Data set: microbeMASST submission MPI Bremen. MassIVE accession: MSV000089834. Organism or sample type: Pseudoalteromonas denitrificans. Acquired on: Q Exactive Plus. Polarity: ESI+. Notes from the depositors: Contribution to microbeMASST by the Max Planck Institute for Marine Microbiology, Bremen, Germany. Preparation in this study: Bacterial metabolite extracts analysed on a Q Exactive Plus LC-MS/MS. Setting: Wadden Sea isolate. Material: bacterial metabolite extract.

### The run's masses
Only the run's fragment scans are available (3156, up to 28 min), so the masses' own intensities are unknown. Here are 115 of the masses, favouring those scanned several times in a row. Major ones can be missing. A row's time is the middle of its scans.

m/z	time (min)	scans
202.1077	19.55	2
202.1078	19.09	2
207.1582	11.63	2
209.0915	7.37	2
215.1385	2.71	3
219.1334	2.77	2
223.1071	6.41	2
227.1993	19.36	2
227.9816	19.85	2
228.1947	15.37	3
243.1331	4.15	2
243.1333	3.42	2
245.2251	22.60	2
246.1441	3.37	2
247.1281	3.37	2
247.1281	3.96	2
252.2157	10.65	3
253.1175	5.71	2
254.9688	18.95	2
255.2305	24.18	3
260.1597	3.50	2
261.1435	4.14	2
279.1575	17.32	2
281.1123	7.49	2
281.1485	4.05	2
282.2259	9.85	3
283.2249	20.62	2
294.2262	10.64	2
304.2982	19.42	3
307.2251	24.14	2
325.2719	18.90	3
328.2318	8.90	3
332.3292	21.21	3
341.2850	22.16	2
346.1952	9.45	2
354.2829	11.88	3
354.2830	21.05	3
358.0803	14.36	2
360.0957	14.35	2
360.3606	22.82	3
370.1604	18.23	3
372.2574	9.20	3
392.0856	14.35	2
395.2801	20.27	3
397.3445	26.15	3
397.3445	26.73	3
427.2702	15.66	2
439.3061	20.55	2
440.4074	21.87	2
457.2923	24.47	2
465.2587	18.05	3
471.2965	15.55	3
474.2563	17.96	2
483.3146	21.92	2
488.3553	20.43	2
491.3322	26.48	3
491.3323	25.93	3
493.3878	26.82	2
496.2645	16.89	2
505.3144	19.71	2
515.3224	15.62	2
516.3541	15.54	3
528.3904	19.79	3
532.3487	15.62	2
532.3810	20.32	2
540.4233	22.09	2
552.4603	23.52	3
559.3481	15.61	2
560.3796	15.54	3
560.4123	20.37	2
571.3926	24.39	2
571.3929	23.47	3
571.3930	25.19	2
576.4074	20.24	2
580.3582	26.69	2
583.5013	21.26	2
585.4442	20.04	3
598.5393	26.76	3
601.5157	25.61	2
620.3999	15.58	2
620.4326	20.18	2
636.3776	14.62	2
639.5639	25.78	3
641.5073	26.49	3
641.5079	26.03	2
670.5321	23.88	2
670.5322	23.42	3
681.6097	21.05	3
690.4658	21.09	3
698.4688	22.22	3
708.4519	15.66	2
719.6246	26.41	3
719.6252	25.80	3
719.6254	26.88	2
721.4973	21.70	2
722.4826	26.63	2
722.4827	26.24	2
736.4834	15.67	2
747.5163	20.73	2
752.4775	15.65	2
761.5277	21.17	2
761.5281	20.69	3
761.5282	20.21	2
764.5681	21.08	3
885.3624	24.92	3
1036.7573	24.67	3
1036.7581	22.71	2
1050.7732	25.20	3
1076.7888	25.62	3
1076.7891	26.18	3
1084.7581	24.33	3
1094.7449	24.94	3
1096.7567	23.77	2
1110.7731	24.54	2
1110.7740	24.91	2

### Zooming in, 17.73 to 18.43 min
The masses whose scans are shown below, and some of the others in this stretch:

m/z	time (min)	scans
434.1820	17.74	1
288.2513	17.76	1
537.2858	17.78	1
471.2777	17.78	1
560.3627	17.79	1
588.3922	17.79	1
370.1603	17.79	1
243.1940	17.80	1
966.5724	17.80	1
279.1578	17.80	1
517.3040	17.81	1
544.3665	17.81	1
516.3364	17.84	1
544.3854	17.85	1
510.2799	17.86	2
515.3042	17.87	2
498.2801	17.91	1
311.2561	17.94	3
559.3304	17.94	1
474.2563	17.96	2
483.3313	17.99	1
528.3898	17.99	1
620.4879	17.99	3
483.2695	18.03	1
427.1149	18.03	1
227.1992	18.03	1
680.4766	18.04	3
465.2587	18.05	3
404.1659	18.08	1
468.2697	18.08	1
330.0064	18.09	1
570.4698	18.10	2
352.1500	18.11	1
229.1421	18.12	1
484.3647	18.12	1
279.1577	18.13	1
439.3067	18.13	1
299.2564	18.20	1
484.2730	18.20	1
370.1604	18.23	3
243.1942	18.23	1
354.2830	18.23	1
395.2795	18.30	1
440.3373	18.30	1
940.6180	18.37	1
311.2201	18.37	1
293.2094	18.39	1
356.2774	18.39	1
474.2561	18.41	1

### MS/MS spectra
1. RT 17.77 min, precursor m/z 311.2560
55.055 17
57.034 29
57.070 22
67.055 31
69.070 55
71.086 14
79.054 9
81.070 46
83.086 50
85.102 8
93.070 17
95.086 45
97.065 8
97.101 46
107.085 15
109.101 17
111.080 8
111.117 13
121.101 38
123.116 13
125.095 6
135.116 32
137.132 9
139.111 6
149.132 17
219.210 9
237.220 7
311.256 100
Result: Ion formula C19H35O3+; adduct and structure open.
Assigned peaks:
  311.256: precursor
  237.220: C16H29O+ (loss of C3H6O2)
  219.210: C16H27+ (loss of C3H8O3)
  149.132: C11H17+
  139.111: C9H15O+
  137.132: C10H17+
  135.116: C10H15+
  125.095: C8H13O+
  123.116: C9H15+
  121.101: C9H13+
  111.117: C8H15+
  111.080: C7H11O+
  109.101: C8H13+
  107.085: C8H11+
  97.101: C7H13+
  97.065: C6H9O+
  95.086: C7H11+
  93.070: C7H9+
  85.102: C6H13+
  83.086: C6H11+
  81.070: C6H9+
  79.054: C6H7+
  71.086: C5H11+
  69.070: C5H9+
  67.055: C5H7+
  57.070: C4H9+
  57.034: C3H5O+
  55.055: C4H7+

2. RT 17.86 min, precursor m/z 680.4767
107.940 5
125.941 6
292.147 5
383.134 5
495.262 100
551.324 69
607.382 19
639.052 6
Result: Tentative composition C42H67NO4P+. This ion alone may not settle the call.

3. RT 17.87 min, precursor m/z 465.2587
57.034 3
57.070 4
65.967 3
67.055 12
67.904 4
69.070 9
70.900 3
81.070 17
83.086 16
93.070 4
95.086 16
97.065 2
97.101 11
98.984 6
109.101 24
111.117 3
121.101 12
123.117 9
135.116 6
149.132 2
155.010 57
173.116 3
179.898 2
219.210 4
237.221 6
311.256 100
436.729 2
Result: Tentative composition C22H42O8P+.
Assigned peaks:
  311.256: C19H35O3+
  237.221: C16H29O+
  155.010: C3H8O5P+
  135.116: C10H15+
  123.117: C9H15+
  121.101: C9H13+
  109.101: C8H13+
  98.984: H4O4P+
  97.101: C7H13+
  95.086: C7H11+
  93.070: C7H9+
  83.086: C6H11+
  81.070: C6H9+
  69.070: C5H9+
  67.055: C5H7+

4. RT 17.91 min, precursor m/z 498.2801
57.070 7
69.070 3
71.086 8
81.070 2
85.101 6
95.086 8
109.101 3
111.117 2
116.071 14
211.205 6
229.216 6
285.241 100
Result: Formula candidates: C22H45NO9P+ 0.53; C29H40NO6+ 0.11. Top candidate: [M+H]+ of C22H44NO9P. If C22H45NO9P+: fragment formulas: 285.241 C17H33O3+, 229.216 C14H29O2+, 211.205 C14H27O+, 116.071 C5H10NO2+, 95.086 C7H11+, 85.101 C6H13+, 71.086 C5H11+, 57.070 C4H9+.

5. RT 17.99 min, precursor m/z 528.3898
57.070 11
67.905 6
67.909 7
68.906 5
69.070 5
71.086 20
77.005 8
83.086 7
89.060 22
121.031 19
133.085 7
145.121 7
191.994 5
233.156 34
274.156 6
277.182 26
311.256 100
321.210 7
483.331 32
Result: Small ions: 89.060 C4H9O2+, 83.086 C6H11+, 71.086 C5H11+, 69.070 C5H9+, 57.070 C4H9+. Commonly read as 89.060 (polyethylene glycol unit), though other structures fit.

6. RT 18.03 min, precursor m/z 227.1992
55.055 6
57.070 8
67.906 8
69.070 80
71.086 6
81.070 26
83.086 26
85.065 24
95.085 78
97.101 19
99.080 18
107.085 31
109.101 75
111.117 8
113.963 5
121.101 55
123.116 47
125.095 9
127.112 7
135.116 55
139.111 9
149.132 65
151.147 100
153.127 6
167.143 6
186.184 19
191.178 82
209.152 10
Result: Ion C14H27O2+, likely [M+H]+ of C14H26O2; structure open.
Assigned peaks:
  191.178: C14H23+ (loss of 2 H2O)
  167.143: C11H19O+ (loss of C3H8O)
  153.127: C10H17O+ (loss of C4H10O)
  151.147: C11H19+ (loss of C3H8O2)
  149.132: C11H17+
  139.111: C9H15O+ (loss of C5H12O)
  127.112: C8H15O+
  125.095: C8H13O+
  123.116: C9H15+
  121.101: C9H13+
  111.117: C8H15+
  109.101: C8H13+
  107.085: C8H11+
  99.080: C6H11O+
  97.101: C7H13+
  95.085: C7H11+
  85.065: C5H9O+
  83.086: C6H11+
  81.070: C6H9+
  71.086: C5H11+
  69.070: C5H9+
  57.070: C4H9+
  55.055: C4H7+

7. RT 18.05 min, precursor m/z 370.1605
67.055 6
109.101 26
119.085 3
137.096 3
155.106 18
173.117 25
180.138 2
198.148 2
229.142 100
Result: Ion formula C14H29NO8P+; adduct and structure open.
Assigned peaks:
  229.142: C12H21O4+
  173.117: C9H17O3+
  155.106: C9H15O2+
  109.101: C8H13+
  67.055: C5H7+

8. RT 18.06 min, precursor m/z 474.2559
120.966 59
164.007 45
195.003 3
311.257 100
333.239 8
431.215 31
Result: Ion C21H42NNaO7P+, likely [M+Na]+ of C21H42NO7P; structure open.
Assigned peaks:
  431.215: C19H37NaO7P+ (loss of C2H5N)
  333.239: C19H34NaO3+
  164.007: C2H8NNaO4P+

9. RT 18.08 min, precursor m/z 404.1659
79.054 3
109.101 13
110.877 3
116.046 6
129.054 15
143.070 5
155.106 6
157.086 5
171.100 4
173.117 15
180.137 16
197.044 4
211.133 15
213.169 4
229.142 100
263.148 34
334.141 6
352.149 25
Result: Formula candidates: C19H27NNaO7+ 0.52. Top candidate: [M+Na]+ of C19H27NO7. If C19H27NNaO7+: assigned ions: 263.148 C12H23O6+, 229.142 C12H21O4+, 211.133 C12H19O3+, 197.044 C9H9O5+, 180.137 C11H18NO+, 173.117 C9H17O3+, 157.086 C8H13O3+, 155.106 C9H15O2+, 143.070 C7H11O3+, 129.054 C6H9O3+, 116.046 C6H7NNa+, 109.101 C8H13+.

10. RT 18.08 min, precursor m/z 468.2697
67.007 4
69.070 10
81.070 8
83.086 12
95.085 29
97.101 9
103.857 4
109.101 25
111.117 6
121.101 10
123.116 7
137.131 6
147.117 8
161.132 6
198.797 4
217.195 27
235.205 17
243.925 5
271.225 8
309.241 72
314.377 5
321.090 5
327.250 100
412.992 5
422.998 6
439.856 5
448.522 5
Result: Ion formula C21H43NO8P+; adduct and structure open.
Assigned peaks:
  309.241: C19H33O3+
  271.225: C16H31O3+
  235.205: C16H27O+
  217.195: C16H25+
  161.132: C12H17+
  147.117: C11H15+
  137.131: C10H17+
  123.116: C9H15+
  121.101: C9H13+
  111.117: C8H15+
  109.101: C8H13+
  97.101: C7H13+
  95.085: C7H11+
  83.086: C6H11+
  81.070: C6H9+
  69.070: C5H9+

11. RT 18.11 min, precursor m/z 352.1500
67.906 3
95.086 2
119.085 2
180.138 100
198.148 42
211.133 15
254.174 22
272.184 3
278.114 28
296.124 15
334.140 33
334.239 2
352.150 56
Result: Ion formula C14H27NO7P+; adduct and structure open. This ion alone may not settle the call.
Assigned peaks:
  352.150: precursor
  334.140: C14H25NO6P+ (loss of H2O)
  296.124: C11H23NO6P+ (loss of C3H4O)
  278.114: C11H21NO5P+ (loss of C3H6O2)
  254.174: C14H24NO3+ (loss of H3PO4)
  211.133: C12H19O3+
  198.148: C11H20NO2+
  180.138: C11H18NO+

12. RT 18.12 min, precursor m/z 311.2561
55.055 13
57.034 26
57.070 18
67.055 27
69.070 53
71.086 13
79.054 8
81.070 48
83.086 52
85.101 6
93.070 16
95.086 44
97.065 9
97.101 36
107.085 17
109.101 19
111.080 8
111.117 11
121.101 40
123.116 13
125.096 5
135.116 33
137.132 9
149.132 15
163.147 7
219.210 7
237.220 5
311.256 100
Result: Ion formula C19H35O3+; adduct and structure open. Likely class: Glycerolipids.
Assigned peaks:
  311.256: precursor
  237.220: C16H29O+ (loss of C3H6O2)
  219.210: C16H27+ (loss of C3H8O3)
  163.147: C12H19+
  149.132: C11H17+
  137.132: C10H17+
  135.116: C10H15+
  125.096: C8H13O+
  123.116: C9H15+
  121.101: C9H13+
  111.117: C8H15+
  111.080: C7H11O+
  109.101: C8H13+
  107.085: C8H11+
  97.101: C7H13+
  97.065: C6H9O+
  95.086: C7H11+
  93.070: C7H9+
  85.101: C6H13+
  83.086: C6H11+
  81.070: C6H9+
  79.054: C6H7+
  71.086: C5H11+
  69.070: C5H9+
  67.055: C5H7+
  57.070: C4H9+
  57.034: C3H5O+
  55.055: C4H7+

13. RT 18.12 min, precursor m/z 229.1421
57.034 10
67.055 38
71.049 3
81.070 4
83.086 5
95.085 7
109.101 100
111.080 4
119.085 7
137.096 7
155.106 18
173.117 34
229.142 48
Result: Ion formula C12H21O4+; adduct and structure open.
Assigned peaks:
  229.142: precursor
  173.117: C9H17O3+ (loss of C3H4O)
  155.106: C9H15O2+ (loss of C3H6O2)
  137.096: C9H13O+ (loss of C3H8O3)
  119.085: C9H11+
  109.101: C8H13+
  95.085: C7H11+
  83.086: C6H11+
  67.055: C5H7+
  57.034: C3H5O+

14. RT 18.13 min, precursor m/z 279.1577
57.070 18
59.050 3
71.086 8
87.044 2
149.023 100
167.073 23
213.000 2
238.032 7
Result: Ion C16H23O4+, likely [M+H]+ of C16H22O4; structure open.
Ranked candidates for C16H22O4 [M+H]+:
  Octyl hydrogen phthalate, CCCCCCCCOC(=O)c1ccccc1C(=O)O (0.19)
  Dibutyl phthalate, CCCCOC(=O)c1ccccc1C(=O)OCCCC (0.10)
  Diisobutyl phthalate, CC(C)COC(=O)c1ccccc1C(=O)OCC(C)C (0.08)
  other (0.63)
Assigned peaks:
  149.023: C8H5O3+
  71.086: C5H11+
  57.070: C4H9+

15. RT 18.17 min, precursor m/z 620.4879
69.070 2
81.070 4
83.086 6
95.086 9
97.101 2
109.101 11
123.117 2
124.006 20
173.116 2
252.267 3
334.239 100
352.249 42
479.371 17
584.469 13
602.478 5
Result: [M+H]+ of C34H69NO6S; a weak lead is Sulfobacin A, CC(C)CCCCCCCCCCCC(O)CC(=O)NC(CS(=O)(=O)O)C(O)CCCCCCCCCCCC(C)C or something close to it.
Assigned peaks:
  602.478: C34H68NO5S+ (loss of H2O)
  584.469: C34H66NO4S+ (loss of 2 H2O)
  352.249: C17H38NO4S+
  334.239: C17H36NO3S+
  124.006: C2H6NO3S+
  109.101: C8H13+
  95.086: C7H11+
  83.086: C6H11+
  81.070: C6H9+

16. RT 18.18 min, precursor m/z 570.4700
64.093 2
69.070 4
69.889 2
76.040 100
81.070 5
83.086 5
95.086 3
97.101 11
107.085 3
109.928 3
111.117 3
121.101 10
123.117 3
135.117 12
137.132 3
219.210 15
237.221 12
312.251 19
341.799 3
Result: Ion formula C33H64NO6+; adduct and structure open.
Assigned peaks:
  312.251: C18H34NO3+
  237.221: C16H29O+
  219.210: C16H27+
  135.117: C10H15+
  121.101: C9H13+
  97.101: C7H13+
  83.086: C6H11+
  81.070: C6H9+
  76.040: C2H6NO2+
  69.070: C5H9+

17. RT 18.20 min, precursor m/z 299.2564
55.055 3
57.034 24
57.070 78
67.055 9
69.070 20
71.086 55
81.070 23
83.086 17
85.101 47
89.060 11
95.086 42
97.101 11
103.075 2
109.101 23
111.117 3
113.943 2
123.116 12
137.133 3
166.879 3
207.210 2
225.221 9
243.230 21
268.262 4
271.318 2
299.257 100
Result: Ion formula C18H35O3+; adduct and structure open.
Assigned peaks:
  299.257: precursor
  225.221: C15H29O+ (loss of C3H6O2)
  123.116: C9H15+
  111.117: C8H15+
  109.101: C8H13+
  97.101: C7H13+
  95.086: C7H11+
  85.101: C6H13+
  83.086: C6H11+
  81.070: C6H9+
  71.086: C5H11+
  69.070: C5H9+
  67.055: C5H7+
  57.070: C4H9+
  57.034: C3H5O+

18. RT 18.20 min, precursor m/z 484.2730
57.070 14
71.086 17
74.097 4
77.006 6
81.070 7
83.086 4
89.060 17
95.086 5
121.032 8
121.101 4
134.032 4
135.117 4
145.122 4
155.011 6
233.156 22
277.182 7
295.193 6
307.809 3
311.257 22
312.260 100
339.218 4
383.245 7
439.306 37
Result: Small ions: 95.086 C7H11+, 89.060 C4H9O2+, 81.070 C6H9+, 71.086 C5H11+, 57.070 C4H9+. Commonly read as 89.060 (polyethylene glycol unit), though other structures fit.

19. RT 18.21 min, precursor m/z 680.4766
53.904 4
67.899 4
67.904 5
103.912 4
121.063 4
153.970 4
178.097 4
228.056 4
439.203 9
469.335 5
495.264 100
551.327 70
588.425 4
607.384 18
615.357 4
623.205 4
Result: [M+NH4]+ of C42H63O4P; best candidate, uncertain: Tris(2,4-di-tert-butylphenyl)phosphate, CC(C)(C)c1ccc(OP(=O)(Oc2ccc(C(C)(C)C)cc2C(C)(C)C)Oc2ccc(C(C)(C)C)cc2C(C)(C)C)c(C(C)(C)C)c1.
Ranked candidates for C42H63O4P [M+NH4]+:
  Tris(2,4-di-tert-butylphenyl)phosphate, CC(C)(C)c1ccc(OP(=O)(Oc2ccc(C(C)(C)C)cc2C(C)(C)C)Oc2ccc(C(C)(C)C)cc2C(C)(C)C)c(C(C)(C)C)c1 (0.61)
  other (0.39)
Assigned peaks:
  551.327: C34H48O4P+
  495.264: C30H40O4P+
  439.203: C26H32O4P+

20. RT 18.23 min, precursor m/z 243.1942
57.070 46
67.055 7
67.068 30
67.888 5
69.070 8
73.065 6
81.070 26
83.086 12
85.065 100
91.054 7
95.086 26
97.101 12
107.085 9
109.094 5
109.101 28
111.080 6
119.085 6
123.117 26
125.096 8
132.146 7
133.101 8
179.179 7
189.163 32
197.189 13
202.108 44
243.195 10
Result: Ion C14H27O3+, likely [M+H]+ of C14H26O3; structure open.
Ranked candidates for C14H26O3 [M+H]+:
  10-keto myristic acid, CCCCC(=O)CCCCCCCCC(=O)O (0.16)
  other (0.84)
Assigned peaks:
  243.195: precursor
  197.189: C13H25O+ (loss of CH2O2)
  189.163: C14H21+ (loss of 3 H2O)
  179.179: C13H23+ (loss of CH2O2 + H2O)
  133.101: C10H13+
  125.096: C8H13O+
  123.117: C9H15+
  119.085: C9H11+
  111.080: C7H11O+
  109.101: C8H13+
  107.085: C8H11+
  97.101: C7H13+
  95.086: C7H11+
  91.054: C7H7+
  85.065: C5H9O+
  83.086: C6H11+
  81.070: C6H9+
  73.065: C4H9O+
  67.055: C5H7+
  57.070: C4H9+

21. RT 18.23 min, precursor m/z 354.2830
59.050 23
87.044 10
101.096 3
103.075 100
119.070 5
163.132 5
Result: Ion C17H40NO6+, likely [M+NH4]+ of C17H36O6; structure open. Likely class: Organooxygen compounds.
Ranked candidates for C17H36O6 [M+NH4]+:
  CCCCOCCOCCOCOCCOCCOCCCC (0.25)
  other (0.75)
Assigned peaks:
  163.132: C8H19O3+
  119.070: C5H11O3+
  103.075: C5H11O2+
  87.044: C4H7O2+
  59.050: C3H7O+

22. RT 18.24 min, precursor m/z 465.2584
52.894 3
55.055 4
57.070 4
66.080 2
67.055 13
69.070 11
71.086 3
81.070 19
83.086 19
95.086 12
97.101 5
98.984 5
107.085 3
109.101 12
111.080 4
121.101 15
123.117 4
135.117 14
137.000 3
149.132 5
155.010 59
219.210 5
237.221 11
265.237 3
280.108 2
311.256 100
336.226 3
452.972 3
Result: A weak lead: LPG 16:1, C22H43O9P, [M+H-H2O]+.
Assigned peaks:
  311.256: C19H35O3+
  237.221: C16H29O+
  219.210: C16H27+
  155.010: C3H8O5P+
  149.132: C11H17+
  135.117: C10H15+
  121.101: C9H13+
  109.101: C8H13+
  98.984: H4O4P+
  97.101: C7H13+
  95.086: C7H11+
  83.086: C6H11+
  81.070: C6H9+
  69.070: C5H9+
  67.055: C5H7+
  57.070: C4H9+

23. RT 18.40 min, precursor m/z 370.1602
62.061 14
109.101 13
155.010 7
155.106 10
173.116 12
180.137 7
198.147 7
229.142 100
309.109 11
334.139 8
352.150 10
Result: A weak lead: LPE 9:1;O, C14H28NO8P, [M+H]+.
Assigned peaks:
  352.150: C14H27NO7P+ (loss of H2O)
  309.109: C12H22O7P+ (loss of C2H7NO)
  229.142: C12H21O4+
  180.137: C11H18NO+
  173.116: C9H17O3+
  155.106: C9H15O2+
  155.010: C3H8O5P+
  109.101: C8H13+
  62.061: C2H8NO+

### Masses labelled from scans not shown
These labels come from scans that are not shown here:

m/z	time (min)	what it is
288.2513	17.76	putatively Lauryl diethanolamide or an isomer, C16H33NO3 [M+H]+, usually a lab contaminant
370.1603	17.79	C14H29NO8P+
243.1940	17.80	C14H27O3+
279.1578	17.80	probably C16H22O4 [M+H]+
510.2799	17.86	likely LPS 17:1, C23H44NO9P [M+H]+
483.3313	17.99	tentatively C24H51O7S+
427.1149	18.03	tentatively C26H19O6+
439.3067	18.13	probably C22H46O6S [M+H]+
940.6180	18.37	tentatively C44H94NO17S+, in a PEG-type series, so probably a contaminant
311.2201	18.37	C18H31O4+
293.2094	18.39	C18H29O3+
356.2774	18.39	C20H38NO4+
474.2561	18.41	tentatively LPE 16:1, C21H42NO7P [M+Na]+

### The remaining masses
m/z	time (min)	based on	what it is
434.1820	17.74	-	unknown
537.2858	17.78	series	probably an ethoxylated polymer, in a series 44.026 Da apart in neutral mass
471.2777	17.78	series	probably an ethoxylated polymer, in a series 44.026 Da apart in neutral mass
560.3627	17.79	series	probably an ethoxylated polymer, in a series 44.026 Da apart in neutral mass
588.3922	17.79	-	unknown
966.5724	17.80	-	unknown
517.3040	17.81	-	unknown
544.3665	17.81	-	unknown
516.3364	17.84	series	probably an ethoxylated polymer, in a series 44.026 Da apart in neutral mass
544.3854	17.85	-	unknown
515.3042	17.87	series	probably an ethoxylated polymer, in a series 44.026 Da apart in neutral mass
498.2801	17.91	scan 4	unknown
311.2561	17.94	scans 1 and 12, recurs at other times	C19H35O3+ (perhaps background, or a peak's tail)
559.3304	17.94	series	probably an ethoxylated polymer, in a series 44.026 Da apart in neutral mass
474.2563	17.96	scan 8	probably C21H42NO7P [M+Na]+
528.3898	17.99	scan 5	unknown
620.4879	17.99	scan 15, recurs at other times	tentatively Sulfobacin A or an isomer, C34H69NO6S [M+H]+ (perhaps background, or a peak's tail)
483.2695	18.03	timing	probably [M+H]+ of the molecule that gives 465.2587 (tentatively LPG 16:1)
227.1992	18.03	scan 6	probably C14H26O2 [M+H]+
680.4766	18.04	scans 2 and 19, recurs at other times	tentatively Tris(2,4-di-tert-butylphenyl)phosphate, C42H63O4P [M+NH4]+, usually a lab contaminant (perhaps background, or a peak's tail)
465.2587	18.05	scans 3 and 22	tentatively LPG 16:1, C22H43O9P [M+H-H2O]+
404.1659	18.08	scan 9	unknown
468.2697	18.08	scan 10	C21H43NO8P+
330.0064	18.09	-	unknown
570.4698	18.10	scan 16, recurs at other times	C33H64NO6+ (perhaps background, or a peak's tail)
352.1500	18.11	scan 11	probably C14H27NO7P+
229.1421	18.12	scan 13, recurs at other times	C12H21O4+ (perhaps background, or a peak's tail)
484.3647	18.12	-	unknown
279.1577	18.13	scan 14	probably C16H22O4 [M+H]+
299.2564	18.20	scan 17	C18H35O3+
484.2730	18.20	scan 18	unknown
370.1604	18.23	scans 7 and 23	tentatively LPE 9:1;O, C14H28NO8P [M+H]+
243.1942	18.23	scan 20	probably C14H26O3 [M+H]+
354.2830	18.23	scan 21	probably C17H36O6 [M+NH4]+
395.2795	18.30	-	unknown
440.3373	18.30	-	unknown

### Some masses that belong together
- At 18.05 min, 2 masses probably come from one molecule, tentatively LPG 16:1 (C22H43O9P): 465.2587 [M+H-H2O]+ and 483.2695 [M+H]+.